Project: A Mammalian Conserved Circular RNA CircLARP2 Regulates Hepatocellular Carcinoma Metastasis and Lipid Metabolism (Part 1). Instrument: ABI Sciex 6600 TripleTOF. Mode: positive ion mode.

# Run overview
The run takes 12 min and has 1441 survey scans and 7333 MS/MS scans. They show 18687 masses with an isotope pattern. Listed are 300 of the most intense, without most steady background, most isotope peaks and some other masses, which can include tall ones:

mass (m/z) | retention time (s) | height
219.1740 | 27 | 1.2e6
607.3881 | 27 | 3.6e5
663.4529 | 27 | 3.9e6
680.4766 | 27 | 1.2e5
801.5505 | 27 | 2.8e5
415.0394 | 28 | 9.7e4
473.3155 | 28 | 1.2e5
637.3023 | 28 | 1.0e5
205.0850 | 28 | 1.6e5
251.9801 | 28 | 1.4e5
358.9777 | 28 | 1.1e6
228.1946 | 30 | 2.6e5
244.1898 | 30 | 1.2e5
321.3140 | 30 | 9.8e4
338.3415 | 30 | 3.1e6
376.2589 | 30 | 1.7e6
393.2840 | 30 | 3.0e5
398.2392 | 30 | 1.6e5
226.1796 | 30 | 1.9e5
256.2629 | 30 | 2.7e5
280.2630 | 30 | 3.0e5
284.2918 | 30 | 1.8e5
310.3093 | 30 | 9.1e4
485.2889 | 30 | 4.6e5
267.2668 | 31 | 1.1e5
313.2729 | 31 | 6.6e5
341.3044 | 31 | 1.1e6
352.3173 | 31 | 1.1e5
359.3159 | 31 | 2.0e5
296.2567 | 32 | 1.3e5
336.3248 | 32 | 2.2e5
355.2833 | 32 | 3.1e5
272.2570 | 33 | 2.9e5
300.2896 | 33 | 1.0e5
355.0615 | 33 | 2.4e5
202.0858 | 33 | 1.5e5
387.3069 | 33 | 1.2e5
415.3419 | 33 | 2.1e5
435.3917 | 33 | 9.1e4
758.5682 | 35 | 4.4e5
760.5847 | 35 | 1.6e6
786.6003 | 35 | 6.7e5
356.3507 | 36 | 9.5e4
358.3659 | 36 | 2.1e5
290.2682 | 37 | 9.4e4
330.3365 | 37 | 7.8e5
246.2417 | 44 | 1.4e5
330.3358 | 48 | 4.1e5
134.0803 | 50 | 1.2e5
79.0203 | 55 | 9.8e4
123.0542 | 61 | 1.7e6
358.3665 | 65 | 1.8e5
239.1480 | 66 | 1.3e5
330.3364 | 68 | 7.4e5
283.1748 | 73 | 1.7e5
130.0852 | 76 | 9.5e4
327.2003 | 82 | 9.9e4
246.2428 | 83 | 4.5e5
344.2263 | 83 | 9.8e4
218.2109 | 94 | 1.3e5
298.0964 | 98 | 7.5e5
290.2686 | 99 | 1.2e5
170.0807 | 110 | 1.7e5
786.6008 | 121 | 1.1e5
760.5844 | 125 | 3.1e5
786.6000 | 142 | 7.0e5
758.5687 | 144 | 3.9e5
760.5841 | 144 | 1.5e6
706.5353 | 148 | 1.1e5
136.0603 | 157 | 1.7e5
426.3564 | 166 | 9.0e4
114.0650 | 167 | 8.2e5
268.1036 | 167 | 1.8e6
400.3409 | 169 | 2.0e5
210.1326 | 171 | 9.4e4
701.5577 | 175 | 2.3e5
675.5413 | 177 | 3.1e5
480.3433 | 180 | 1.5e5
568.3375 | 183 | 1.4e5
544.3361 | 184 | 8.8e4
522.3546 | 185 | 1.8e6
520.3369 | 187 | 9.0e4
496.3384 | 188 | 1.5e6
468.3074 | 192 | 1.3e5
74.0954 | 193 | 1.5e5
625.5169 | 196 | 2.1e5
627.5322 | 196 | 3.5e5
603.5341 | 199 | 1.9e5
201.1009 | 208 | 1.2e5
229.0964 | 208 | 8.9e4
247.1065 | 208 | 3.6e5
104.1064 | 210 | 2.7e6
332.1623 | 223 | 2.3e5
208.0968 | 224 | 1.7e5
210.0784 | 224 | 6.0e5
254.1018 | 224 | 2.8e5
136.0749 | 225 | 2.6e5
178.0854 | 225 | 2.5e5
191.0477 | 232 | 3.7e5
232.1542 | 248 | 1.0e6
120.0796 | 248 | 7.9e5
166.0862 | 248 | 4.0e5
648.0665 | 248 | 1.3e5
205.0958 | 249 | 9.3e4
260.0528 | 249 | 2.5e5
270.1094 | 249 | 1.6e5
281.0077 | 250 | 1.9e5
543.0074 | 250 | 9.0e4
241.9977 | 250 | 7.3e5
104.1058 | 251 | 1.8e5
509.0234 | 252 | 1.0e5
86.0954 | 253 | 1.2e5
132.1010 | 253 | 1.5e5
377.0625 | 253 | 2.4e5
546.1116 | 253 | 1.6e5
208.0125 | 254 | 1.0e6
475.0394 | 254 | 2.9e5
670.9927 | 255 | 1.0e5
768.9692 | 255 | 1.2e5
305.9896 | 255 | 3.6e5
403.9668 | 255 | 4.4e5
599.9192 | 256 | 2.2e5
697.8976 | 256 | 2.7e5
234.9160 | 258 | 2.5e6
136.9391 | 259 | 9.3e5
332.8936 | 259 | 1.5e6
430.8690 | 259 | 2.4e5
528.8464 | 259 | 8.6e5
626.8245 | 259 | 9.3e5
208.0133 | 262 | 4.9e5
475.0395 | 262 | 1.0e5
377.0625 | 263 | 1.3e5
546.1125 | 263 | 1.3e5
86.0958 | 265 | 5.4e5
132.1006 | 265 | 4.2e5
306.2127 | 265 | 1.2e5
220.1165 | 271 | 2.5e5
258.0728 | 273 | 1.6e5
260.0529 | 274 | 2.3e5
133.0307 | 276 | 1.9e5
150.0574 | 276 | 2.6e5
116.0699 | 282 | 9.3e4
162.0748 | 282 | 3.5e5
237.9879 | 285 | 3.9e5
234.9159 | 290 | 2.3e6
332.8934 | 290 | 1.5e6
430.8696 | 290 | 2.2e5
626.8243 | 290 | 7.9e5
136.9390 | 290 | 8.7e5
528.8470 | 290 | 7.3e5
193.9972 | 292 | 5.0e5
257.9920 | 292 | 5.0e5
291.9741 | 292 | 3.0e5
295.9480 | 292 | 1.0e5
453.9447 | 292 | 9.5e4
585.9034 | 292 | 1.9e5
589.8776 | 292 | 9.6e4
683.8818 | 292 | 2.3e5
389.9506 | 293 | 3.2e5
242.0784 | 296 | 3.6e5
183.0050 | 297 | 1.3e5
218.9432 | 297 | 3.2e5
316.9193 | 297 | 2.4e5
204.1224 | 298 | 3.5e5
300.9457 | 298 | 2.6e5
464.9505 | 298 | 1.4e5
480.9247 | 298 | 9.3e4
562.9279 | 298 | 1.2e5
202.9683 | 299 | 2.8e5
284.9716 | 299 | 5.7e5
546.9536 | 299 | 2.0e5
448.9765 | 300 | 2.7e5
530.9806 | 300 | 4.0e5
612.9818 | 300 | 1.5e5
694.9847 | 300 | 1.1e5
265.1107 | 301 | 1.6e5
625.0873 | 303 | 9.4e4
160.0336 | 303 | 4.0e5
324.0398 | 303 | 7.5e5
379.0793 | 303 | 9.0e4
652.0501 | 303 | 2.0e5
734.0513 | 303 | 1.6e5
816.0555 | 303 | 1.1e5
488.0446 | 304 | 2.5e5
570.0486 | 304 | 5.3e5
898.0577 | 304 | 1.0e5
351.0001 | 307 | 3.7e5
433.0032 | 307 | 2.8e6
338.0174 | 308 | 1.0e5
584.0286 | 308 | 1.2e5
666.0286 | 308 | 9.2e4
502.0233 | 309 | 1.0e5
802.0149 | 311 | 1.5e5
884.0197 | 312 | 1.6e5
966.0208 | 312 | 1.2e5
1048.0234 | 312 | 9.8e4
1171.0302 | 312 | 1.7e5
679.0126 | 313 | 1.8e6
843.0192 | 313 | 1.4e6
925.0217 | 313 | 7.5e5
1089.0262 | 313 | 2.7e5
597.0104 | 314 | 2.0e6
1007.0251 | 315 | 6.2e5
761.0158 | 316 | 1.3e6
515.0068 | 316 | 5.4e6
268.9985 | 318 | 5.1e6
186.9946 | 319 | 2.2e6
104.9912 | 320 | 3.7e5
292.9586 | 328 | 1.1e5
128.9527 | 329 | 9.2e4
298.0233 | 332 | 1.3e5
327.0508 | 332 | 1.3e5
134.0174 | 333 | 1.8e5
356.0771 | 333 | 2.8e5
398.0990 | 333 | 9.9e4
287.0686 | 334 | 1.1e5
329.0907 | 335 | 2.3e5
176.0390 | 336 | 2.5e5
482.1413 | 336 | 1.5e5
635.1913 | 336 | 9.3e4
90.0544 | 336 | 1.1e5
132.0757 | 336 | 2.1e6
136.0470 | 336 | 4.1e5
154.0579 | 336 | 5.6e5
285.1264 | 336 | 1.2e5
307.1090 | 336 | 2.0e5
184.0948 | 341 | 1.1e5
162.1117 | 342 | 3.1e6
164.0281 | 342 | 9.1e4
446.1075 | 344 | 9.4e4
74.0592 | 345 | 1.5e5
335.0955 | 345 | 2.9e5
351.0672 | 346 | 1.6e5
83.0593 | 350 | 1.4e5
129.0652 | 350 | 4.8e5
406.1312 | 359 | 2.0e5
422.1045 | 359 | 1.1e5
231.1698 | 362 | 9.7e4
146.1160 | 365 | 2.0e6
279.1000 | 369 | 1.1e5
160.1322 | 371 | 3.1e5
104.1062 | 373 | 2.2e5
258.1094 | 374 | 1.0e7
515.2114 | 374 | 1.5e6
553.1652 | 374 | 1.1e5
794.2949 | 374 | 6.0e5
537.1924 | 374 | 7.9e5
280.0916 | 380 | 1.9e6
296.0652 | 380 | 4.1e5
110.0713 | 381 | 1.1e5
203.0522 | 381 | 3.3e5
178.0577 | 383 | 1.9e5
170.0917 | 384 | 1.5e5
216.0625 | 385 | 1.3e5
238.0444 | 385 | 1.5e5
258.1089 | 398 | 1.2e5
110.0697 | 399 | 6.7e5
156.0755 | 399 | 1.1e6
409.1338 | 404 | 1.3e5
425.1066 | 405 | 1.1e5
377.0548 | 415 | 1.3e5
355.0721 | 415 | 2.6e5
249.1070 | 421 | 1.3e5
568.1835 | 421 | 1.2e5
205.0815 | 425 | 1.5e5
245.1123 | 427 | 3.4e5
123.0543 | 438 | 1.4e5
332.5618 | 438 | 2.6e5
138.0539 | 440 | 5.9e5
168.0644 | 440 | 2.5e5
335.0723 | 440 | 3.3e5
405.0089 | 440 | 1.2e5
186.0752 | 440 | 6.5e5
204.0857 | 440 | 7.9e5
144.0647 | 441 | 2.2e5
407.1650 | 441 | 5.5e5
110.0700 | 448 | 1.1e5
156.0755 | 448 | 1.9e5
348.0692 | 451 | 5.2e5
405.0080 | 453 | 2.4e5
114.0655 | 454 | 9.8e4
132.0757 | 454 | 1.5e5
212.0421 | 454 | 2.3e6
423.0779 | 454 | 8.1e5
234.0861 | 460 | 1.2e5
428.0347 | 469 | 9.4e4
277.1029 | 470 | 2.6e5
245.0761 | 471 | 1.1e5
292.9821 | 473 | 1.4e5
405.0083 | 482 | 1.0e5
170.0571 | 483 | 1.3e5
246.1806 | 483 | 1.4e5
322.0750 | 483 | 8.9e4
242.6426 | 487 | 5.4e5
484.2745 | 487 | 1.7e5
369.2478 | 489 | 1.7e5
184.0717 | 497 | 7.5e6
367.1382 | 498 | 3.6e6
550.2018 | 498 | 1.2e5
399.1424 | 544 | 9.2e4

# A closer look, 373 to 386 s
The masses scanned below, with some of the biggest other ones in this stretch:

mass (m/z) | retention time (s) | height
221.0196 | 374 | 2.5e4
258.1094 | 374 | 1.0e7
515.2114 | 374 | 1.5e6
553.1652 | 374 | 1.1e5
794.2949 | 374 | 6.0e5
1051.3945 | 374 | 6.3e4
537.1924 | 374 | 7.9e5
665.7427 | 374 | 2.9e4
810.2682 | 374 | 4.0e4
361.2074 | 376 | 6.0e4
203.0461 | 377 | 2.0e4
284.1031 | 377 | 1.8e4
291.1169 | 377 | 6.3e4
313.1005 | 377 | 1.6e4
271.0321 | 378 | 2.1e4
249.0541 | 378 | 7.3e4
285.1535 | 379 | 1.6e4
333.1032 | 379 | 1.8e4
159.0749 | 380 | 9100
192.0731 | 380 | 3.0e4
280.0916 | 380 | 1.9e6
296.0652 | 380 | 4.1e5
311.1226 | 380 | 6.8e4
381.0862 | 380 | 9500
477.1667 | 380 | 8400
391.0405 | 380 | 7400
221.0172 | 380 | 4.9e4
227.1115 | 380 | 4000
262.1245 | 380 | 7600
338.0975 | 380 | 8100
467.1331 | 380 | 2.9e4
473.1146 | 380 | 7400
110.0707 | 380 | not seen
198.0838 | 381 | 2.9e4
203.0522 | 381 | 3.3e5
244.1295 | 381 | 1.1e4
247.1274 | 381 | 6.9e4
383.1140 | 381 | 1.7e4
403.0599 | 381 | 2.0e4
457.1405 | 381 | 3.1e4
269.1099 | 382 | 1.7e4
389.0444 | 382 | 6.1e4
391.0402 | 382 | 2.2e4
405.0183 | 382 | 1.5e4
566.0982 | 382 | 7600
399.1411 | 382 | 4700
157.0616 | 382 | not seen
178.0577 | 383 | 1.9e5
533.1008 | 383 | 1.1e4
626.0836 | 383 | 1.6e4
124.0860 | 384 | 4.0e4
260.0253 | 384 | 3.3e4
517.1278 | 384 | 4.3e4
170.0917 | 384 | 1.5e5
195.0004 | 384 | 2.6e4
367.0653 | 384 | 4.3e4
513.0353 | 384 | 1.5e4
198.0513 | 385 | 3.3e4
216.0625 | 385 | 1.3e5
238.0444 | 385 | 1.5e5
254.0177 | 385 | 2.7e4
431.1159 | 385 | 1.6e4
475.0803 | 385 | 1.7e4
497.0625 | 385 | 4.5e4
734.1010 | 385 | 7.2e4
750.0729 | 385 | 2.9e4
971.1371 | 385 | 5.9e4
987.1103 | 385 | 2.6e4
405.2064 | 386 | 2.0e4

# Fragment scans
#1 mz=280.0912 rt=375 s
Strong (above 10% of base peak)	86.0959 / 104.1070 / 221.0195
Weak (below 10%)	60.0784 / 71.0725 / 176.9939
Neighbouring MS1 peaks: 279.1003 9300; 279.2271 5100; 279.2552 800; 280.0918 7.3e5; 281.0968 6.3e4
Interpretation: Glycero-3-phosphocholine, C8H20NO6P, [M+Na]+, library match (level 2). SMILES O(CC[N+](C)(C)C)P(=O)([O-])OCC(O)CO.
Annotated peaks:
- 86.0959 = C5H12N+
- 104.1070 = C5H14NO+ choline
- 221.0195 = C5H11NaO6P+ (piece *CCOP(=O)([O-])OCC(O)CO)

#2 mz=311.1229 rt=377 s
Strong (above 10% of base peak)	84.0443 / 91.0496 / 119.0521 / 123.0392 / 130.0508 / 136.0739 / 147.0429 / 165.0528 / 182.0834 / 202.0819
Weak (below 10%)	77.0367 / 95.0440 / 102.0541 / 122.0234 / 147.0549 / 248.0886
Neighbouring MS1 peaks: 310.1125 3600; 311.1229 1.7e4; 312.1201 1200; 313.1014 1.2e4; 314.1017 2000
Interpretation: Likely Glutamyltyrosine, NC(CCC(=O)NC(Cc1ccc(O)cc1)C(=O)O)C(=O)O (C14H18N2O6, [M+H]+). Likely class: Carboxylic acids and derivatives.
Chance of each structure for C14H18N2O6 [M+H]+:
- 0.89 Glutamyltyrosine, NC(CCC(=O)NC(Cc1ccc(O)cc1)C(=O)O)C(=O)O
- 0.11 other
Annotated peaks:
- 84.0443 = C4H6NO+
- 91.0496 = C2H7N2O2+
- 102.0541 = C4H8NO2+ (piece *CCC(N)C(=O)O)
- 122.0234 = C6H4NO2+
- 123.0392 = C2H7N2O4+
- 130.0508 = C5H8NO3+ (piece *C(=O)CCC(N)C(=O)O)
- 147.0429 = C9H7O2+
- 147.0549 = C8H7N2O+

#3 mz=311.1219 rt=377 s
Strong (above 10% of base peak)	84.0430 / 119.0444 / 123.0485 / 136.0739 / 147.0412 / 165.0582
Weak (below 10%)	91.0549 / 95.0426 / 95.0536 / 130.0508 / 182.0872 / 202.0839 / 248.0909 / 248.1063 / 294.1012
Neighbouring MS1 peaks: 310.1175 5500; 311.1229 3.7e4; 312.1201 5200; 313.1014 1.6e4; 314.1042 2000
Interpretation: Likely Glutamyltyrosine, NC(CCC(=O)NC(Cc1ccc(O)cc1)C(=O)O)C(=O)O (C14H18N2O6, [M+H]+). Likely class: Carboxylic acids and derivatives.
Chance of each structure for C14H18N2O6 [M+H]+:
- 0.87 Glutamyltyrosine, NC(CCC(=O)NC(Cc1ccc(O)cc1)C(=O)O)C(=O)O
- 0.13 other
Annotated peaks:
- 84.0430 = C4H6NO+
- 119.0444 = C3H7N2O3+
- 130.0508 = C5H8NO3+ (piece *C(=O)CCC(N)C(=O)O)
- 147.0412 = C4H7N2O4+
- 248.0909 = C13H14NO4+ (CH5NO2 lost)

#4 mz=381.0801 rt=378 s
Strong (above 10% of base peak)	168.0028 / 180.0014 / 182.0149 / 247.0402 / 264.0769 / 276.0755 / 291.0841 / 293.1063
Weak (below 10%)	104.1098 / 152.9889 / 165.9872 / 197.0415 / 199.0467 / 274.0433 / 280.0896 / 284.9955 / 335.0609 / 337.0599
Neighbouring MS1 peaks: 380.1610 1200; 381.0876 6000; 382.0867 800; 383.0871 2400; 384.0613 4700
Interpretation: Candidate ion formulas, none certain: C14H19N2NaO7P+, score 0.15. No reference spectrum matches.

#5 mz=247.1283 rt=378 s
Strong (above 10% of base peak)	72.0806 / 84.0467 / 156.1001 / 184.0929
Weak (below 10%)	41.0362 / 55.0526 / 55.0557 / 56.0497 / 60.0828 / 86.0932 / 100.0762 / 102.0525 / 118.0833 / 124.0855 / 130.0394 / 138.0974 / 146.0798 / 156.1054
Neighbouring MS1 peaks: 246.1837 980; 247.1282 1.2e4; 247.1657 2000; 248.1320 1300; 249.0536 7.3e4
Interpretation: [M+H]+ of C10H18N2O5; a weak lead is Val-Glu, CC(C)C(N)C(=O)NC(CCC(=O)O)C(=O)O or something close to it.
Chance of each structure for C10H18N2O5 [M+H]+:
- 0.18 Val-Glu, CC(C)C(N)C(=O)NC(CCC(=O)O)C(=O)O
- 0.08 gamma-glutamylvaline, CC(C)C(NC(=O)CCC(N)C(=O)O)C(=O)O
- 0.74 other
Annotated peaks:
- 56.0497 = C3H6N+
- 72.0806 = C4H10N+
- 100.0762 = C5H10NO+
- 146.0798 = C6H12NO3+

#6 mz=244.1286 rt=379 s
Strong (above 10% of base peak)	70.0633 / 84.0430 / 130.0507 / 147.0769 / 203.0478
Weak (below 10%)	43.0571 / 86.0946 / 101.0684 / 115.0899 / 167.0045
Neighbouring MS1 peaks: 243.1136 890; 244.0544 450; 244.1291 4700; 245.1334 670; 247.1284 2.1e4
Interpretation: Composition C10H18N3O4+; not identified further. A better scan would help confirm this.

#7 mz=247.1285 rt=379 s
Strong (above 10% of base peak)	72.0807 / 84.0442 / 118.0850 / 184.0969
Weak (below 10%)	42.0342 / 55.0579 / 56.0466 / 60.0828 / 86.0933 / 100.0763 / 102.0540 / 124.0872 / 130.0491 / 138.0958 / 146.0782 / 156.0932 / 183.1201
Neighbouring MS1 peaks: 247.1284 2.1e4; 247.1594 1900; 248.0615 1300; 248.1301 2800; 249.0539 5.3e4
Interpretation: [M+H]+ of C10H18N2O5; best candidate, uncertain: gamma-glutamylvaline, CC(C)C(NC(=O)CCC(N)C(=O)O)C(=O)O. Likely class: Carboxylic acids and derivatives.
Chance of each structure for C10H18N2O5 [M+H]+:
- 0.69 gamma-glutamylvaline, CC(C)C(NC(=O)CCC(N)C(=O)O)C(=O)O
- 0.04 2-amino-5-[[(1S)-1-carboxybutyl]amino]-5-oxopentanoic acid, CCCC(NC(=O)CCC(N)C(=O)O)C(=O)O
- 0.27 other
Annotated peaks:
- 72.0807 = C4H10N+
- 84.0442 = C4H6NO+
- 100.0763 = C5H10NO+
- 118.0850 = C5H12NO2+
- 130.0491 = C5H8NO3+
- 184.0969 = C9H14NO3+ (CH5NO2 lost)

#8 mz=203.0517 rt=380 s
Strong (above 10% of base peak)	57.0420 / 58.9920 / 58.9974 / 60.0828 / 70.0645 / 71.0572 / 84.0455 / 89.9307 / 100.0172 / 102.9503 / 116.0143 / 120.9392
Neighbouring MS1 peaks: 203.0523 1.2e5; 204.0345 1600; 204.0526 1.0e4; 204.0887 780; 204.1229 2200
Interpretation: No formula scored well. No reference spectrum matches.

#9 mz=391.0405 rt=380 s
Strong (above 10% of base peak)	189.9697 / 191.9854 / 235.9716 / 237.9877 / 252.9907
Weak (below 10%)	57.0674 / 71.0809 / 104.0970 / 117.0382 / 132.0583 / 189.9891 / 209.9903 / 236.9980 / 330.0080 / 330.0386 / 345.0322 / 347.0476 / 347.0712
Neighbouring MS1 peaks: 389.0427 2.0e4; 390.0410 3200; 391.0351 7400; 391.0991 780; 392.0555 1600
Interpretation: Likely inorganic or metal-containing ion.

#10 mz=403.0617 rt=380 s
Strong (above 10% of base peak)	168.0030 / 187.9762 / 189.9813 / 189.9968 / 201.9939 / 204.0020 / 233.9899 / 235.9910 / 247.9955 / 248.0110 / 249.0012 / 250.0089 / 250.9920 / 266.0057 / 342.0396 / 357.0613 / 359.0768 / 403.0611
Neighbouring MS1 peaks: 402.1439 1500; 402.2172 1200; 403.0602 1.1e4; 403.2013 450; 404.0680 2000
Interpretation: Best ion formula, uncertain: C12H21KNaO11+. This ion alone may not settle the call.
Annotated peaks:
- 250.9920 = C7H9KNaO6+
- 403.0611 = precursor

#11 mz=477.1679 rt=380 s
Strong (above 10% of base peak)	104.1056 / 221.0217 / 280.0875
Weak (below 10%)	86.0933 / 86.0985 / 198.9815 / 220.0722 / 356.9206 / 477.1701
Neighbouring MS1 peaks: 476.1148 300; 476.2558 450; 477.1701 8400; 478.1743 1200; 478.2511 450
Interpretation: By mass alone: 104.1056 C5H14NO+. Commonly read as 104.1056 (choline), though other structures fit. Candidate ion formulas, none certain: C19H29N2O12+, score 0.09. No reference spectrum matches.

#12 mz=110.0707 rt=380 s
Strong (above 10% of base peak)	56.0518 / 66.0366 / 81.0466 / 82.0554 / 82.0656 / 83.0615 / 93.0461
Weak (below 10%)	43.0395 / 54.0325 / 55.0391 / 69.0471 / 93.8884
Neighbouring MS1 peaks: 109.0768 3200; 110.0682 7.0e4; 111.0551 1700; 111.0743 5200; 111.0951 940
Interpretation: Composition C5H8N3+; not identified further. A better scan would help confirm this. Some main peaks are unassigned, so the spectrum may be mixed.

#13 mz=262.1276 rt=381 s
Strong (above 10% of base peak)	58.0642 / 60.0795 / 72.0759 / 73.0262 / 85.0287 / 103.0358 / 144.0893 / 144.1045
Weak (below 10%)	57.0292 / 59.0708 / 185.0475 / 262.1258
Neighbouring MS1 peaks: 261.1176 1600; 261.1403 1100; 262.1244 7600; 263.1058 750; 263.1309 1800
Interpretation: Lipid: CAR 4:1;O2 (C11H19NO6, [M+H]+). Only the carbons, unsaturation and extra oxygens of the chain are known.
Annotated peaks:
- 58.0642 = C3H8N+
- 60.0795 = C3H10N+
- 85.0287 = C4H5O2+
- 262.1258 = precursor

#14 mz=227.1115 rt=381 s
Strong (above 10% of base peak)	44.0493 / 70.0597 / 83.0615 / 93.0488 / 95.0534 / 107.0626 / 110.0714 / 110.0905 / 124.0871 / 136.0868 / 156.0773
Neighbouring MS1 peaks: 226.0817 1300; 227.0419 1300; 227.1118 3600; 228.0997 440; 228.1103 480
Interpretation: C9H15N4O3+; most likely C9H14N4O3 as [M+H]+. No structure assigned. Likely class: Carboxylic acids and derivatives.
Annotated peaks:
- 44.0493 = C2H6N+
- 83.0615 = C4H7N2+
- 110.0714 = C5H8N3+
- 124.0871 = C6H10N3+
- 136.0868 = C7H10N3+ (C2H5NO3 lost)
- 156.0773 = C6H10N3O2+ (C3H5NO lost)

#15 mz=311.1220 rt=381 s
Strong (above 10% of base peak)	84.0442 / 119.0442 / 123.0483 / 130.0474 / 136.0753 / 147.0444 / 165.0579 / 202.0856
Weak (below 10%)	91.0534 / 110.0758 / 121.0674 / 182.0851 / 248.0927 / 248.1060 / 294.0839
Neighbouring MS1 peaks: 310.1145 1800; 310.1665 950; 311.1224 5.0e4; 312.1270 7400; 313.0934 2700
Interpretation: Likely Glutamyltyrosine, NC(CCC(=O)NC(Cc1ccc(O)cc1)C(=O)O)C(=O)O (C14H18N2O6, [M+H]+). Likely class: Carboxylic acids and derivatives.
Chance of each structure for C14H18N2O6 [M+H]+:
- 0.89 Glutamyltyrosine, NC(CCC(=O)NC(Cc1ccc(O)cc1)C(=O)O)C(=O)O
- 0.11 other
Annotated peaks:
- 84.0442 = C4H6NO+
- 91.0534 = C7H7+ benzyl/tropylium
- 119.0442 = C3H7N2O3+
- 136.0753 = C8H10NO+ tyrosine immonium
- 147.0444 = C9H7O2+
- 202.0856 = C12H12NO2+
- 248.0927 = C13H14NO4+ (CH5NO2 lost)

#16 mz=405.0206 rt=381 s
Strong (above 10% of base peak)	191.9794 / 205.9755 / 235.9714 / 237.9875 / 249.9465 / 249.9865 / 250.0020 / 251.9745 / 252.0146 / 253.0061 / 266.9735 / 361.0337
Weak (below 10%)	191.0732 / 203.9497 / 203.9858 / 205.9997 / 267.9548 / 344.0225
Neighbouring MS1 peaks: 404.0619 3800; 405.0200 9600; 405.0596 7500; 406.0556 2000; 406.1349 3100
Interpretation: Precursor loses CO2 to 361.0337. Candidate ion formulas, none certain: C17H13N2O6S2+, score 0.25. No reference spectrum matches.

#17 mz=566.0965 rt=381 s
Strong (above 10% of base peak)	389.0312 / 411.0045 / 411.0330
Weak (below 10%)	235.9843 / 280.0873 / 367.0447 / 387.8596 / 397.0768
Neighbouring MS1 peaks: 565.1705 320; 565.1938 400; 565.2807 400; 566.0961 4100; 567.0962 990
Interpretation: Candidate ion formulas, none certain: C27H20NO13+, score 0.09. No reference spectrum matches.

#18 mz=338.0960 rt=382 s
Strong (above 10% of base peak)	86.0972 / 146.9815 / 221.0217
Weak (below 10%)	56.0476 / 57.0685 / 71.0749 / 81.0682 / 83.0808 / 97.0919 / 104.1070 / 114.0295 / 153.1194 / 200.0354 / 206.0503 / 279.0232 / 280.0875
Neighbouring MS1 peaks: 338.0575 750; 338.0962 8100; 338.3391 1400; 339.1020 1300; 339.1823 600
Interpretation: By mass alone: 104.1070 C5H14NO+, 86.0972 C5H12N+, 57.0685 C4H9+. Commonly read as 86.0972 (leucine or isoleucine immonium), though other structures fit. No formula scored well. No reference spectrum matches.

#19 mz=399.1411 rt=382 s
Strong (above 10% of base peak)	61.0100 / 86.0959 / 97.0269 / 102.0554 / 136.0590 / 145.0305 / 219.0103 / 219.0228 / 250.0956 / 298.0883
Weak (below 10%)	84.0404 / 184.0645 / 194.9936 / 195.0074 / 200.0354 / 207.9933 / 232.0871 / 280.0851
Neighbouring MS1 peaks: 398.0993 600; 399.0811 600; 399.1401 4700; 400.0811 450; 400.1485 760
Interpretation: Composition C15H23N6O5S+; not identified further. Likely class: 5'-deoxyribonucleosides.
Annotated peaks:
- 61.0100 = C2H5S+
- 86.0959 = C5H12N+
- 102.0554 = C4H8NO2+
- 200.0354 = C11H6NO3+
- 219.0103 = C11H7O3S+
- 219.0228 = C10H7N2O2S+
- 232.0871 = C7H14N5O2S+
- 250.0956 = C7H16N5O3S+
- 280.0851 = C11H14N5O2S+

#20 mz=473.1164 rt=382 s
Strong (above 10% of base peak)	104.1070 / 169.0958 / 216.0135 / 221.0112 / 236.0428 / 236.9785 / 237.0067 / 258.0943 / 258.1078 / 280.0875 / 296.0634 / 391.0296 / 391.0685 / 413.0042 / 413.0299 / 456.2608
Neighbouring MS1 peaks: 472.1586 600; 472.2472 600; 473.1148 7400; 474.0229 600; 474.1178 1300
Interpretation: By mass alone: 104.1070 C5H14NO+. Commonly read as 104.1070 (choline), though other structures fit. Candidate ion formulas, none certain: C20H22N2NaO10+, score 0.11. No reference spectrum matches.

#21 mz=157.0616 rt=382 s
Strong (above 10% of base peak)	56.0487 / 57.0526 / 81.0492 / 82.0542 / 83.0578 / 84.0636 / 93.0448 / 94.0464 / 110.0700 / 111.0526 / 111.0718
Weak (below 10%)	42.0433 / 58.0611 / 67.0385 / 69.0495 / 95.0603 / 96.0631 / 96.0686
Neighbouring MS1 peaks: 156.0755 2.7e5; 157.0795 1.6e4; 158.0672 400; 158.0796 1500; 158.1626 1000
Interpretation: Precursor loses CH2O2 + H2O to 93.0448. By mass alone: 95.0603 C5H7N2+, 56.0487 C3H6N+. No formula scored well. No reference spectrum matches.

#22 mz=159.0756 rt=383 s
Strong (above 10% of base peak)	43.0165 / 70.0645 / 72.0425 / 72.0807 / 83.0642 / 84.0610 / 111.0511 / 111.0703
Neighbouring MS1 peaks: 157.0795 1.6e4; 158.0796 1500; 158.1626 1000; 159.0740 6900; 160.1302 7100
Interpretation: Best ion formula, uncertain: C6H11N2O3+. This ion alone may not settle the call. Some main peaks are unassigned, so the spectrum may be mixed.

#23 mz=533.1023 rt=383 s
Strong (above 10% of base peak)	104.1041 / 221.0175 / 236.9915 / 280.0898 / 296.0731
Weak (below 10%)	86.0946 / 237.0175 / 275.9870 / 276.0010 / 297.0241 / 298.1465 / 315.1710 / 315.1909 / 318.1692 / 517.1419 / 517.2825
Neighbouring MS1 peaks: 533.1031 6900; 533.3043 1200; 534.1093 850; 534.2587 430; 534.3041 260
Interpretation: Candidate ion formulas, none certain: C15H27N4O13P2+, score 0.22. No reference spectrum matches.

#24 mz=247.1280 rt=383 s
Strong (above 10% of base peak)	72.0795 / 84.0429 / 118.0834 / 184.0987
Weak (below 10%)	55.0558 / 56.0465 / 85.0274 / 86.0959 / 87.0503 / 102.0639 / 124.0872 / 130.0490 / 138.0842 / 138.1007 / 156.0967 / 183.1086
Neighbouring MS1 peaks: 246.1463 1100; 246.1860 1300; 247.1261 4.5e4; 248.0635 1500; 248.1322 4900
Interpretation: C10H19N2O5+; most likely C10H18N2O5 as [M+H]+. No structure assigned. Likely class: Carboxylic acids and derivatives. A better scan would help confirm this.
Chance of each structure for C10H18N2O5 [M+H]+:
- 0.18 gamma-glutamylvaline, CC(C)C(NC(=O)CCC(N)C(=O)O)C(=O)O
- 0.04 2-amino-5-[[(1S)-1-carboxybutyl]amino]-5-oxopentanoic acid, CCCC(NC(=O)CCC(N)C(=O)O)C(=O)O
- 0.04 Val-Glu, CC(C)C(N)C(=O)NC(CCC(=O)O)C(=O)O
- 0.74 other
Annotated peaks:
- 72.0795 = C4H10N+
- 84.0429 = C4H6NO+
- 86.0959 = C5H12N+
- 130.0490 = C5H8NO3+

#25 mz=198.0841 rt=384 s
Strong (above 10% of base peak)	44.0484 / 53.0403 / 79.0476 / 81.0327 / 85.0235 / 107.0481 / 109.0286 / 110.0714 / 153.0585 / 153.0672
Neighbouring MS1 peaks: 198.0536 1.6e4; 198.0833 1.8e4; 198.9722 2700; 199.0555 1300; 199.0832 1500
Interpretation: Likely Citrulline, NC(=O)NCCCC(N)C(=O)O (C6H13N3O3, [M+Na]+). Likely class: Carboxylic acids and derivatives. This ion alone may not settle the call.
Annotated peaks:
- 44.0484 = C2H6N+
- 81.0327 = C5H5O+
- 110.0714 = C5H8N3+

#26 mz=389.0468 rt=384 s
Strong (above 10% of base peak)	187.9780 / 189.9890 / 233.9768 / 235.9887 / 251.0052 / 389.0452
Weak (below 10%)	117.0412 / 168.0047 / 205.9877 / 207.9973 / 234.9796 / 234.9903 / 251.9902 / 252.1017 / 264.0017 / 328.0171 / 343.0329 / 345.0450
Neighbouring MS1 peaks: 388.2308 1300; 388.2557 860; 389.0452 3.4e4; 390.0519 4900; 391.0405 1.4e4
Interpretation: Candidate ion formulas, none certain: C10H15N4NaO9P+, score 0.21. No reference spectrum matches.

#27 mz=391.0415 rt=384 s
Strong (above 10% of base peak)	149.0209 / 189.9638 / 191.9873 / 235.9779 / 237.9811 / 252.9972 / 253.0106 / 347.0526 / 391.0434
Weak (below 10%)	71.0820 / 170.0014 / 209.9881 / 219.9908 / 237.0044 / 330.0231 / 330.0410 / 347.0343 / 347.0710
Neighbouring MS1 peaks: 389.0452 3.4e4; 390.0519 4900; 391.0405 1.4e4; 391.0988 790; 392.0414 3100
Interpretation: Likely inorganic or metal-containing ion. A better scan would help confirm this.

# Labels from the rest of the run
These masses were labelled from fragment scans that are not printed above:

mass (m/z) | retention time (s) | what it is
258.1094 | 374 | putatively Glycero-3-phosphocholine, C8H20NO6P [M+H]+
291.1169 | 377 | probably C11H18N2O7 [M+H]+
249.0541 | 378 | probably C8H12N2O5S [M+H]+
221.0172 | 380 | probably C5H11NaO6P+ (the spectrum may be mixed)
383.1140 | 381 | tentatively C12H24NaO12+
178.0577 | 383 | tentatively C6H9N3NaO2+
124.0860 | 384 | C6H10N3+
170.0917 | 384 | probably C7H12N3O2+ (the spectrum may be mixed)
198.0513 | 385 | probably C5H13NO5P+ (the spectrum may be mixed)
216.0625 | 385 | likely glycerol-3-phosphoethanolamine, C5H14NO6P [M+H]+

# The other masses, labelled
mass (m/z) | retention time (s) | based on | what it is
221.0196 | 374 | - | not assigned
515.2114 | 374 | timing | probably [2M+H]+ of the molecule that gives 258.1094 (putatively Glycero-3-phosphocholine)
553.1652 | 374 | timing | probably [2M+K]+ of the molecule that gives 258.1094 (putatively Glycero-3-phosphocholine)
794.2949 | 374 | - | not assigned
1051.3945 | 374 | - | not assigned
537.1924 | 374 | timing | probably [2M+Na]+ of the molecule that gives 258.1094 (putatively Glycero-3-phosphocholine)
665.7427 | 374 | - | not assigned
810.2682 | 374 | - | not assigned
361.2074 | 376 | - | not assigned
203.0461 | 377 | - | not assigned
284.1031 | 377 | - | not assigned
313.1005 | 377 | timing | probably [M+Na]+ of the molecule that gives 291.1169 (C11H18N2O7)
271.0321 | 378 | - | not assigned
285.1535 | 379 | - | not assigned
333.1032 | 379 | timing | probably [M+Na]+ of the molecule that gives 311.1226 (likely Glutamyltyrosine)
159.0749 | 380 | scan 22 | tentatively C6H11N2O3+ (the spectrum may be mixed)
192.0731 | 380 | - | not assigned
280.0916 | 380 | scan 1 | putatively Glycero-3-phosphocholine, C8H20NO6P [M+Na]+
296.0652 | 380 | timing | probably [M+K]+ of the molecule that gives 280.0916 (putatively Glycero-3-phosphocholine)
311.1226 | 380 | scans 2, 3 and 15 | likely Glutamyltyrosine, C14H18N2O6 [M+H]+
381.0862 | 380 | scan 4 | not assigned
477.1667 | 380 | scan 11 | not assigned
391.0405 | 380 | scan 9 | probably an inorganic or metal-containing ion
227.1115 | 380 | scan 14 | probably C9H14N4O3 [M+H]+
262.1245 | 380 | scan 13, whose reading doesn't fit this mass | not assigned
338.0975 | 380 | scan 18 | not assigned
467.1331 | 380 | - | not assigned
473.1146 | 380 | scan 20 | not assigned
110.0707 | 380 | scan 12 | probably C5H8N3+ (the spectrum may be mixed) (not in the survey scan, so doubtful)
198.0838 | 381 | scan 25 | likely Citrulline, C6H13N3O3 [M+Na]+
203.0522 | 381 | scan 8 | not assigned
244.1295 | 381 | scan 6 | probably C10H18N3O4+
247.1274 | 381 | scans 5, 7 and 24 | tentatively Val-Glu or an isomer, C10H18N2O5 [M+H]+
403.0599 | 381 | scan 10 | tentatively C12H21KNaO11+
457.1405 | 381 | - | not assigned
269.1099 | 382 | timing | probably [M+Na]+ of the molecule that gives 247.1274 (tentatively Val-Glu or an isomer)
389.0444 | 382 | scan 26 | not assigned
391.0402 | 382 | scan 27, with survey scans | probably an isotope peak of 389.0444
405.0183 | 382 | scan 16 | not assigned
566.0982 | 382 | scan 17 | not assigned
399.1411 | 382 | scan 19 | C15H23N6O5S+
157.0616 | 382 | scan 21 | not assigned
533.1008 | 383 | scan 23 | not assigned
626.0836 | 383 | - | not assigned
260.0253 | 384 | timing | probably [M+2Na-H]+ of the molecule that gives 216.0625 (likely glycerol-3-phosphoethanolamine)
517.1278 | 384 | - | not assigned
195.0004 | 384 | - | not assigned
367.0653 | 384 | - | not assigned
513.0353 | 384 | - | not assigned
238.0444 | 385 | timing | probably [M+Na]+ of the molecule that gives 216.0625 (likely glycerol-3-phosphoethanolamine)
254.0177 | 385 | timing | probably [M+K]+ of the molecule that gives 216.0625 (likely glycerol-3-phosphoethanolamine)
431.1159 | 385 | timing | probably [2M+H]+ of the molecule that gives 216.0625 (likely glycerol-3-phosphoethanolamine)
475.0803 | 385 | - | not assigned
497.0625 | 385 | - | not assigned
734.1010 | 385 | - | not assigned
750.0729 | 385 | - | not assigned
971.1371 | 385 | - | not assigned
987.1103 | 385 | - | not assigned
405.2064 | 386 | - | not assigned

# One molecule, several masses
- At 374 s, 4 masses probably come from one molecule, putatively Glycero-3-phosphocholine (C8H20NO6P): 258.1094 [M+H]+, 515.2114 [2M+H]+, 537.1924 [2M+Na]+ and 553.1652 [2M+K]+.
- At 377 s, 2 masses probably come from one molecule, C11H18N2O7: 291.1169 [M+H]+ and 313.1005 [M+Na]+.
- At 380 s, 2 masses probably come from one molecule, putatively Glycero-3-phosphocholine (C8H20NO6P): 280.0916 [M+Na]+ and 296.0652 [M+K]+.
- At 380 s, 2 masses probably come from one molecule, likely Glutamyltyrosine (C14H18N2O6): 311.1226 [M+H]+ and 333.1032 [M+Na]+.
- At 381 s, 2 masses probably come from one molecule, tentatively Val-Glu or an isomer (C10H18N2O5): 247.1274 [M+H]+ and 269.1099 [M+Na]+.
- At 385 s, 5 masses probably come from one molecule, likely glycerol-3-phosphoethanolamine (C5H14NO6P): 216.0625 [M+H]+, 238.0444 [M+Na]+, 254.0177 [M+K]+, 260.0253 [M+2Na-H]+ and 431.1159 [2M+H]+.